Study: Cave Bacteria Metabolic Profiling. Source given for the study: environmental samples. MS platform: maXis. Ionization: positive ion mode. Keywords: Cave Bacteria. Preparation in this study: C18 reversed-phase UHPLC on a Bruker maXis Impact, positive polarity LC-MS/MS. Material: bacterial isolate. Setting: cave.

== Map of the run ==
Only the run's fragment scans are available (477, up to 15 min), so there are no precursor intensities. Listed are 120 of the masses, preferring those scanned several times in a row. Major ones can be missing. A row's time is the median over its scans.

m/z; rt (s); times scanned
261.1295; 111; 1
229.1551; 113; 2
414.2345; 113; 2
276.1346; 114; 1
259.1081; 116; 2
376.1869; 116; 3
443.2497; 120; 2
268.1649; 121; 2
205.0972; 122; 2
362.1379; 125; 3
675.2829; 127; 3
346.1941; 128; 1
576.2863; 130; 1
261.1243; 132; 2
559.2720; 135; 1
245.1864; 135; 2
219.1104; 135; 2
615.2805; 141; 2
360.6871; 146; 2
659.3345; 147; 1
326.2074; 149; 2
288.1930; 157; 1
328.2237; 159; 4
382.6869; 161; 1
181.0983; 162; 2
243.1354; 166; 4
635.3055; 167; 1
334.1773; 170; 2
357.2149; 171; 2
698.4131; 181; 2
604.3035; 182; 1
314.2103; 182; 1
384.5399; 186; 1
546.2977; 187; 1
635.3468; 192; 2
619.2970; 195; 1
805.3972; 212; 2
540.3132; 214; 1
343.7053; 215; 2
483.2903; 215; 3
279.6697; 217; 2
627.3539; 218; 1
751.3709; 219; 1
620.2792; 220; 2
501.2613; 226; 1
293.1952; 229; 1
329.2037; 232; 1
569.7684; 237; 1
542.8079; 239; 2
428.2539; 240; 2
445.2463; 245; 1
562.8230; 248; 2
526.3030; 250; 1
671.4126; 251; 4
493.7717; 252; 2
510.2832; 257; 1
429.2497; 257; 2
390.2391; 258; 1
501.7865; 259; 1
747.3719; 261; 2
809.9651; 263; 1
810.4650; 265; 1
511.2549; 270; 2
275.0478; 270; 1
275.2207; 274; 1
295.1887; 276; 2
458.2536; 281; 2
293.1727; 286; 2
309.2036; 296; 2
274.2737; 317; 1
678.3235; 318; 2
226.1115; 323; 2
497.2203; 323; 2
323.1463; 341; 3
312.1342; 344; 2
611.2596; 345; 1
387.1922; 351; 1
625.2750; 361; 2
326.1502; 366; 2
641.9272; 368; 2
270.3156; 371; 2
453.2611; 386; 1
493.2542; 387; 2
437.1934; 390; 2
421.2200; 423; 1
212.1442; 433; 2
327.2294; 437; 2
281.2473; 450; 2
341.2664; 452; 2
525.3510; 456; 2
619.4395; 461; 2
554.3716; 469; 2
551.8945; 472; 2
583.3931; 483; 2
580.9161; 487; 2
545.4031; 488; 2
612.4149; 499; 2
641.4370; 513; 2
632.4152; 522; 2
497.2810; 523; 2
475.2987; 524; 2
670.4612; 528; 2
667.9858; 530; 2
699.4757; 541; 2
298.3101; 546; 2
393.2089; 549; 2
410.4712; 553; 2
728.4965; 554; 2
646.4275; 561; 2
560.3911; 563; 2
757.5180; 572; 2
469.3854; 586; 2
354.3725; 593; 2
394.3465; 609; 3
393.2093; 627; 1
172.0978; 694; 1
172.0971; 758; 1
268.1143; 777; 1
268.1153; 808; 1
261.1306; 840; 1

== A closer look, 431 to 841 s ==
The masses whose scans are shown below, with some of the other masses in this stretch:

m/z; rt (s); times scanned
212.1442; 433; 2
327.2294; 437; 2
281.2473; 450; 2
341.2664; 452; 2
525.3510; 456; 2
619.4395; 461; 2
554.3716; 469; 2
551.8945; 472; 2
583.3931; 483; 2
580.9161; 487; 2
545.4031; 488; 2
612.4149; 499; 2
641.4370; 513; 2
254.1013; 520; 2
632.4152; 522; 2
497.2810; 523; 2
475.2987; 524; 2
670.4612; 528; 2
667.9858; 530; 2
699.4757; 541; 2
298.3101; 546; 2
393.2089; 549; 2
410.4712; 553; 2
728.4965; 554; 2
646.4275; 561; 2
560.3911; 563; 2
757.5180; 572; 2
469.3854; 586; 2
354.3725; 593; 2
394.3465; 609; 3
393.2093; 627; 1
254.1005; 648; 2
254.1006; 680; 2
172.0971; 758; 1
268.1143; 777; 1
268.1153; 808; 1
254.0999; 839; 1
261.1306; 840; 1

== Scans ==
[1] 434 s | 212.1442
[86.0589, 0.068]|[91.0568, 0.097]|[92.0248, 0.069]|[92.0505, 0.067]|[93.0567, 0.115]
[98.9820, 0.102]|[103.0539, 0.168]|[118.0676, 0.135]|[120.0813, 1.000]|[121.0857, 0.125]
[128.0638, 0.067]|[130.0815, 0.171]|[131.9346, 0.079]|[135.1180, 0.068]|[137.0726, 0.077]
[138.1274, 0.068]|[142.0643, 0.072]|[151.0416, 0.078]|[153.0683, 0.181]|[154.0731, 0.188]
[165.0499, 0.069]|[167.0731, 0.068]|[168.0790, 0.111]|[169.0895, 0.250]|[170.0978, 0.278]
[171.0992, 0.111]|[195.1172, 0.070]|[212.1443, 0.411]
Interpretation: Ion C15H18N+, likely [M+H]+ of C15H17N; structure open.
Peaks: 92.0505: C6H6N+; 103.0539: C8H7+; 120.0813: C8H10N+; 135.1180: C10H15+; 142.0643: C10H8N+; 153.0683: C12H9+; 168.0790: C12H10N+; 170.0978: C12H12N+; 195.1172: C15H15+; 212.1443: C15H18N+ precursor

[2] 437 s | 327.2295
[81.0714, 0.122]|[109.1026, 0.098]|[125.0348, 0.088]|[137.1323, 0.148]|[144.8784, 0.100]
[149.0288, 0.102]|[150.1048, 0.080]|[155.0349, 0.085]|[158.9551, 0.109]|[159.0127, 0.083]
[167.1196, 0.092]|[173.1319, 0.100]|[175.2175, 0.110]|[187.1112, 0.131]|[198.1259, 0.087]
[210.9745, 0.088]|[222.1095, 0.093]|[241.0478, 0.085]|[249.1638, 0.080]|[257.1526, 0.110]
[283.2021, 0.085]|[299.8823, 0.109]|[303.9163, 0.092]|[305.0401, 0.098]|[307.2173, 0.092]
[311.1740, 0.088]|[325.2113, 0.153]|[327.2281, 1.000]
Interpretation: Best ion formula, uncertain: C20H32NaO2+. This ion alone may not settle the call.

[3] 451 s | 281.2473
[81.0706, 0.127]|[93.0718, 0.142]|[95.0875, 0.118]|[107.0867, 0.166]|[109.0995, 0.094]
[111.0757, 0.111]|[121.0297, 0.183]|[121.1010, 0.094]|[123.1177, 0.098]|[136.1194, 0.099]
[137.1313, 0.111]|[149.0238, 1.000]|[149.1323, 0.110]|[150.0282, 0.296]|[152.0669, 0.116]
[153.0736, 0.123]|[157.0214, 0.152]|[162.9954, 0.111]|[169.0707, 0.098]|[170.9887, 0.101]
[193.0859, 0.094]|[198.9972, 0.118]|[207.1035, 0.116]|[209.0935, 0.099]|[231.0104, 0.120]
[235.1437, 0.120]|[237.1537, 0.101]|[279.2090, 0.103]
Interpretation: Best ion formula, uncertain: C18H33O2+. This scan alone may not settle the call. Much of the strong signal is not assigned to this ion.

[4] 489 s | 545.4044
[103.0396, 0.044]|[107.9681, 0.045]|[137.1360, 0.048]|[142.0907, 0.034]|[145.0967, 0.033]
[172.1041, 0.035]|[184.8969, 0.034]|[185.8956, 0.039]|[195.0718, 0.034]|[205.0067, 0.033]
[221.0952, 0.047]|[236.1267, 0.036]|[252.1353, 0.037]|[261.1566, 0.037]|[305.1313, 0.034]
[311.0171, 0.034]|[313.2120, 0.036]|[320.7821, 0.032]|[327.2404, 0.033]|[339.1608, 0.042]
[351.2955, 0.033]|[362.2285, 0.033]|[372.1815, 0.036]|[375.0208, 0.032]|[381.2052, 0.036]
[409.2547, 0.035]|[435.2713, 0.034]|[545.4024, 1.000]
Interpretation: Best ion formula, uncertain: C28H58NaO8+. This ion alone may not settle the call.

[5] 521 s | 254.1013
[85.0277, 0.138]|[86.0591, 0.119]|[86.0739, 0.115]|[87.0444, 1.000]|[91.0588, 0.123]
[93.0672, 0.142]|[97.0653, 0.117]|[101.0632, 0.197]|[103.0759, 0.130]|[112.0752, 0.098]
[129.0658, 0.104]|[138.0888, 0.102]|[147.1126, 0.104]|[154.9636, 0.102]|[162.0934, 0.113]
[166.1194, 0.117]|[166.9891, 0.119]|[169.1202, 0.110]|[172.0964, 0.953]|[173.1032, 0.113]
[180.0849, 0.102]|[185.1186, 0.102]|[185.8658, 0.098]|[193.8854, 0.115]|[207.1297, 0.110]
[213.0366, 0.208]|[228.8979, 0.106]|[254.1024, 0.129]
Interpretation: Small ions: 87.0444 C4H7O2+, 86.0591 C4H8NO+.

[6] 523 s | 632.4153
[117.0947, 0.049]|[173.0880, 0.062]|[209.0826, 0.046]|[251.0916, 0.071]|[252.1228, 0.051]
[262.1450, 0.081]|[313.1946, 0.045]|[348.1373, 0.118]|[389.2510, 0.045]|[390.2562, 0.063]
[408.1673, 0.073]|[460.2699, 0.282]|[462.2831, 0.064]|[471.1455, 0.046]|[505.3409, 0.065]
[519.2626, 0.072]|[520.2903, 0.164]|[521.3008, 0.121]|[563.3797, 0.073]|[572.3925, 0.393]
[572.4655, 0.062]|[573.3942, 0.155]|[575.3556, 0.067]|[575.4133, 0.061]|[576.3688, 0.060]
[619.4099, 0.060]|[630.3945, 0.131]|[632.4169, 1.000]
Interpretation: Best ion formula, uncertain: C34H59NNaO8+. This scan alone may not settle the call.
Peaks: 209.0826: C11H13O4+; 262.1450: C15H20NO3+; 408.1673: C18H27NNaO8+; 460.2699: C24H39NNaO6+; 520.2903: C26H43NNaO8+; 572.3925: C32H55NNaO6+; 575.3556: C31H52NaO8+; 632.4169: C34H59NNaO8+ precursor

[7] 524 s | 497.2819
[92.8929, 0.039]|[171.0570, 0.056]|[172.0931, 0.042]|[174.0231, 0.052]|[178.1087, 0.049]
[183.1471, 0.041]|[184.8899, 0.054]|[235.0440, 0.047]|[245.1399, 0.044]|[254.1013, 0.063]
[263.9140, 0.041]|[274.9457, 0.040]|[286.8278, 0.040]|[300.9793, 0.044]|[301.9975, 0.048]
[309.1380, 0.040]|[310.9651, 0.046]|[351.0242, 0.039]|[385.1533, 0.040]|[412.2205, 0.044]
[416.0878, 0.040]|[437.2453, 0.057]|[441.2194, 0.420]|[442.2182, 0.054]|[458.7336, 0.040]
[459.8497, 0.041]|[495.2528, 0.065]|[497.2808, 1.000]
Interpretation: Best ion formula, uncertain: C28H43NaO4P+. This ion alone may not settle the call.

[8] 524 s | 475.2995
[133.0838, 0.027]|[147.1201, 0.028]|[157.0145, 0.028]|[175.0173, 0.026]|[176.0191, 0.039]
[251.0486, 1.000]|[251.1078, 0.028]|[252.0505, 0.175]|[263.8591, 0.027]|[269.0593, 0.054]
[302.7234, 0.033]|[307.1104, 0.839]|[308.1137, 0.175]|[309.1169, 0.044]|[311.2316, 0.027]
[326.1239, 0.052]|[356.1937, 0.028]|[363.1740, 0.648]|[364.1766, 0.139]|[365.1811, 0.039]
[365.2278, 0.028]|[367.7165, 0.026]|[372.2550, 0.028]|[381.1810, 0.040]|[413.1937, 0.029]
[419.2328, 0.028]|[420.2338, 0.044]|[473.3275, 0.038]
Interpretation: Ion C28H44O4P+, likely [M+H]+ of C28H43O4P; structure open.

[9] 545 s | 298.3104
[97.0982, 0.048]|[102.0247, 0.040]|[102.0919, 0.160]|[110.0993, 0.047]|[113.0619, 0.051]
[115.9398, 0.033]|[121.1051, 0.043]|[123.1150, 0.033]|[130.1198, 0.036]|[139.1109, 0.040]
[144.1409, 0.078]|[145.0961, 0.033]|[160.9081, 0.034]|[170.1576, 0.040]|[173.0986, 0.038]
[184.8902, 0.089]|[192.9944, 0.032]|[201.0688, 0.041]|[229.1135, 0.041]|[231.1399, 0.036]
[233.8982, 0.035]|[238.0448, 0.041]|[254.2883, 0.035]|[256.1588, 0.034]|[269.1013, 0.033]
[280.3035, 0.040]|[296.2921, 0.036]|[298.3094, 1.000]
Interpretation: Best ion formula, uncertain: C19H40NO+.

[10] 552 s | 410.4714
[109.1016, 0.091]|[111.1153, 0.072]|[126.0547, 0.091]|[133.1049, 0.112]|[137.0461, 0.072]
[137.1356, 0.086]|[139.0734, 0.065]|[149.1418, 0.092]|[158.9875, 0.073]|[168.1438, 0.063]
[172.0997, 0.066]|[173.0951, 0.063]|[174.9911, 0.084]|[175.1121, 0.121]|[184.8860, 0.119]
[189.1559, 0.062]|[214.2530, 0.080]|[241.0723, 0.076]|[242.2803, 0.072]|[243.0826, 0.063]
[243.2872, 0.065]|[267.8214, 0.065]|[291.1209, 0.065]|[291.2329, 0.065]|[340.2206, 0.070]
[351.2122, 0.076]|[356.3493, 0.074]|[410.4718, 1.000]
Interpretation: Best ion formula, uncertain: C28H60N+. This scan alone may not settle the call.

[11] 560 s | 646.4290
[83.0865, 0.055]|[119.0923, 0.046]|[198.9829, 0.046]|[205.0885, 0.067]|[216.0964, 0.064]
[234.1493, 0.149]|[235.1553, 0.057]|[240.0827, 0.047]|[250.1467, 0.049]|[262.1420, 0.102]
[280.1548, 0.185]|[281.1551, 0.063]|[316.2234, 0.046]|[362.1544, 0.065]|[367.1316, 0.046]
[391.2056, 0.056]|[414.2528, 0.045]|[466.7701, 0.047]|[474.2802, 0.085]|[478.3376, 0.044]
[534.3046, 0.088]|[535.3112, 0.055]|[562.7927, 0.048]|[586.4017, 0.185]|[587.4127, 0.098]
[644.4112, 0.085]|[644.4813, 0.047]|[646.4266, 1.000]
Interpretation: Ion C35H61NNaO8+, likely [M+Na]+ of C35H61NO8; structure open. This scan alone may not settle the call.
Peaks: 83.0865: C6H11+; 198.9829: C5H4NaO7+; 250.1467: C14H20NO3+; 281.1551: C19H21O2+; 316.2234: C18H31NNaO2+; 362.1544: C17H25NNaO6+; 391.2056: C20H32NaO6+; 414.2528: C21H36NO7+; 474.2802: C25H41NNaO6+; 478.3376: C24H48NO8+; 534.3046: C27H45NNaO8+; 586.4017: C33H57NNaO6+; 646.4266: C35H61NNaO8+ precursor

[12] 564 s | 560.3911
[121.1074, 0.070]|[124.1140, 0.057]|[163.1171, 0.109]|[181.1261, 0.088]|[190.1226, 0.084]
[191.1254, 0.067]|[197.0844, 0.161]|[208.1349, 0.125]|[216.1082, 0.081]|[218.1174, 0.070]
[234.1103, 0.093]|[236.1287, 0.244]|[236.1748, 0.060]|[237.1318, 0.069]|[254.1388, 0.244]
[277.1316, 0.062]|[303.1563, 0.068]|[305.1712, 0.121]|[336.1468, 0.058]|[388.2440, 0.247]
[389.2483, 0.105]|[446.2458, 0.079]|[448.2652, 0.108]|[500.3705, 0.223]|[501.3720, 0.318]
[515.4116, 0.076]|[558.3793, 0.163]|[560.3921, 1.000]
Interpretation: Ion C31H55NNaO6+, likely [M+Na]+ of C31H55NO6; structure open.
Peaks: 124.1140: C8H14N+; 208.1349: C12H18NO2+; 305.1712: C16H26NaO4+; 388.2440: C21H35NNaO4+; 448.2652: C23H39NNaO6+; 500.3705: C29H51NNaO4+; 560.3921: C31H55NNaO6+ precursor

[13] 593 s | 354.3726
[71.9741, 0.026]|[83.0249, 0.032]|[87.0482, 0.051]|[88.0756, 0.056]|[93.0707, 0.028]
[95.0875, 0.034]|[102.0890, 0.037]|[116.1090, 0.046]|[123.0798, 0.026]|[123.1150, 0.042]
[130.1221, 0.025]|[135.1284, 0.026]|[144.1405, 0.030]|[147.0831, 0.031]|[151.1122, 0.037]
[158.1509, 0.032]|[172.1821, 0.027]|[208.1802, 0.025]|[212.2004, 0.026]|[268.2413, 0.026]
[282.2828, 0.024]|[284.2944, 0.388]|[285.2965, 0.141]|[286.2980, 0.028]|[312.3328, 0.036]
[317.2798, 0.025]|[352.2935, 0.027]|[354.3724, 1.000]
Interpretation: Ion C23H48NO+, likely [M+H]+ of C23H47NO; structure open.
Candidates for C23H47NO [M+H]+, with the chance of each: amylamine-C18:0, CCCCCCCCCCCCCCCCCC(=O)NCCCCC, p=9%; N-(3-methylbutyl)octadecanamide, CCCCCCCCCCCCCCCCCC(=O)NCCC(C)C, p=7%; other, p=84%
Peaks: 88.0756: C4H10NO+; 93.0707: C7H9+; 95.0875: C7H11+; 123.1150: C9H15+; 130.1221: C7H16NO+; 212.2004: C13H26NO+; 284.2944: C18H38NO+; 354.3724: C23H48NO+ precursor

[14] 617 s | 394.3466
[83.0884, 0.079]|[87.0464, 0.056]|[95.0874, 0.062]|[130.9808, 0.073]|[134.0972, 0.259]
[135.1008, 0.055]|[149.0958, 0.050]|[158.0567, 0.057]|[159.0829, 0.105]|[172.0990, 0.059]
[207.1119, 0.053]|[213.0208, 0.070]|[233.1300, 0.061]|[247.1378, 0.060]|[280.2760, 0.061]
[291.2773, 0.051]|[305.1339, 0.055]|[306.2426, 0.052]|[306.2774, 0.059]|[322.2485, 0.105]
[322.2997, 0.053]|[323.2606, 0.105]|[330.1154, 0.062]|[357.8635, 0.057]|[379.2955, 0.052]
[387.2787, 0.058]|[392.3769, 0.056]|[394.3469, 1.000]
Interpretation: [M+H]+ of C28H43N; best candidate, uncertain: DODPA, CC(C)(C)CC(C)(C)c1ccc(Nc2ccc(C(C)(C)CC(C)(C)C)cc2)cc1.

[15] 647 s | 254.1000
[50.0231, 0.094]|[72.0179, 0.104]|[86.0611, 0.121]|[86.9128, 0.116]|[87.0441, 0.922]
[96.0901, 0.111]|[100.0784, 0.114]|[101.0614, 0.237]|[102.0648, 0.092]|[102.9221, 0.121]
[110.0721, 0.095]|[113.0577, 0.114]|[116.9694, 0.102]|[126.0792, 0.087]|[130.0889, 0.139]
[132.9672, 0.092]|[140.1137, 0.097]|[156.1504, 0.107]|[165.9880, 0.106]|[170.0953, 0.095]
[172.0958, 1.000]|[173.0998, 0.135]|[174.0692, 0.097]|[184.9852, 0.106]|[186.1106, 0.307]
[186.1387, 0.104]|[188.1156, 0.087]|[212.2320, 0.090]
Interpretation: Best ion formula, uncertain: C10H17NNaO5+.
Candidates for C10H17NO5 [M+Na]+, with the chance of each: 2-[acetyl(2-acetyloxyethyl)amino]ethyl acetate, CC(=O)OCCN(CCOC(C)=O)C(C)=O, p=38%; other, p=62%
Peaks: 86.0611: C4H8NO+; 87.0441: C4H7O2+; 101.0614: C5H9O2+; 113.0577: C4H10NaO2+

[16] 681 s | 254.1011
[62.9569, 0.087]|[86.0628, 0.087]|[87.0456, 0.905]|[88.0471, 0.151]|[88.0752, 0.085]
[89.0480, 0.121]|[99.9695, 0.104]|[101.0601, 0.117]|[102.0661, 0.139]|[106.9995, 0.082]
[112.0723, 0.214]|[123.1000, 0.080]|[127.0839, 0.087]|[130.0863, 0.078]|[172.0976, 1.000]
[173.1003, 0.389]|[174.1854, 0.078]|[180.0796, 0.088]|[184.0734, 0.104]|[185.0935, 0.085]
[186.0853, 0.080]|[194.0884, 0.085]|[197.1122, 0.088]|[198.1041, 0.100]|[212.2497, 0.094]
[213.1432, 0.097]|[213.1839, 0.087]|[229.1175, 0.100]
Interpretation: Best ion formula, uncertain: C10H17NNaO5+. Likely class: Carboxylic acids and derivatives. This scan alone may not settle the call.
Peaks: 87.0456: C4H7O2+; 88.0752: C4H10NO+; 101.0601: C5H9O2+; 112.0723: C4H11NNaO+; 130.0863: C6H12NO2+; 172.0976: C8H14NO3+

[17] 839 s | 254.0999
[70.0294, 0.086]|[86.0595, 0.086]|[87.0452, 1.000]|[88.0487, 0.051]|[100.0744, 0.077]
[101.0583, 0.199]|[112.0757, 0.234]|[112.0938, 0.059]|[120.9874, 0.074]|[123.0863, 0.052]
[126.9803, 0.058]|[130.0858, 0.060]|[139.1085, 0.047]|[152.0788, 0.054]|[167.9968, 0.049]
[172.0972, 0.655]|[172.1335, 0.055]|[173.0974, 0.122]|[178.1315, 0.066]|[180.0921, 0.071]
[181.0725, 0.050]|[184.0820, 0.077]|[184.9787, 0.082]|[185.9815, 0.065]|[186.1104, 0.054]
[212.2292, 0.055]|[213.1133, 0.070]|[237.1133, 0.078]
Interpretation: Ion formula C10H17NNaO5+; adduct and structure open. This ion alone may not settle the call.
Peaks: 70.0294: C3H4NO+; 86.0595: C4H8NO+; 87.0452: C4H7O2+; 100.0744: C5H10NO+; 101.0583: C5H9O2+; 112.0757: C6H10NO+; 130.0858: C6H12NO2+; 139.1085: C7H16NaO+; 172.0972: C8H14NO3+

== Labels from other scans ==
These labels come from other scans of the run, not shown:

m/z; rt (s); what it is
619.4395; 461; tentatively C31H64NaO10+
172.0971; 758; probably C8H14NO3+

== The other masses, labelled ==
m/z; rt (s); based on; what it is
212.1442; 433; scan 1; probably C15H17N [M+H]+
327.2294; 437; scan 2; tentatively C20H32NaO2+
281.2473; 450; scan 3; tentatively C18H33O2+ (the spectrum may be mixed)
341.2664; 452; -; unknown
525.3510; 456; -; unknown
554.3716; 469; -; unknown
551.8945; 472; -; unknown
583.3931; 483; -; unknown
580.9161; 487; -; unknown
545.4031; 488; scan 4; tentatively C28H58NaO8+
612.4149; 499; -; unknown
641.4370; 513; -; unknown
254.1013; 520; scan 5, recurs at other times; unknown (perhaps background, or a peak's tail)
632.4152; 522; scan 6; tentatively C34H59NNaO8+
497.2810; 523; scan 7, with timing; probably [M+Na]+ of the molecule that gives 475.2987 (C28H43O4P)
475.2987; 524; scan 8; probably C28H43O4P [M+H]+
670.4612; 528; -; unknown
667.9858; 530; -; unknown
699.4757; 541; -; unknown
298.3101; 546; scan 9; tentatively C19H40NO+
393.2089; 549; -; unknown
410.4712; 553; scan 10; tentatively C28H60N+
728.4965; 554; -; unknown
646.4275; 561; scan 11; probably C35H61NO8 [M+Na]+
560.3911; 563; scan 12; probably C31H55NO6 [M+Na]+
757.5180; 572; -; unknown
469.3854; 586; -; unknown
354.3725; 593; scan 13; probably C23H47NO [M+H]+
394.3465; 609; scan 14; tentatively DODPA, C28H43N [M+H]+, usually a lab contaminant
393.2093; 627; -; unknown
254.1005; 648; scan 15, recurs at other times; tentatively C10H17NNaO5+ (perhaps background, or a peak's tail)
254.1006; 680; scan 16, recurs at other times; tentatively C10H17NNaO5+ (perhaps background, or a peak's tail)
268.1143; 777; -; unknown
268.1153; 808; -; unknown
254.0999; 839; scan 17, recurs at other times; probably C10H17NNaO5+ (perhaps background, or a peak's tail)
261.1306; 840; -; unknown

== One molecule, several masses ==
- At 524 s, 2 masses probably come from one molecule, C28H43O4P: 475.2987 [M+H]+ and 497.2810 [M+Na]+.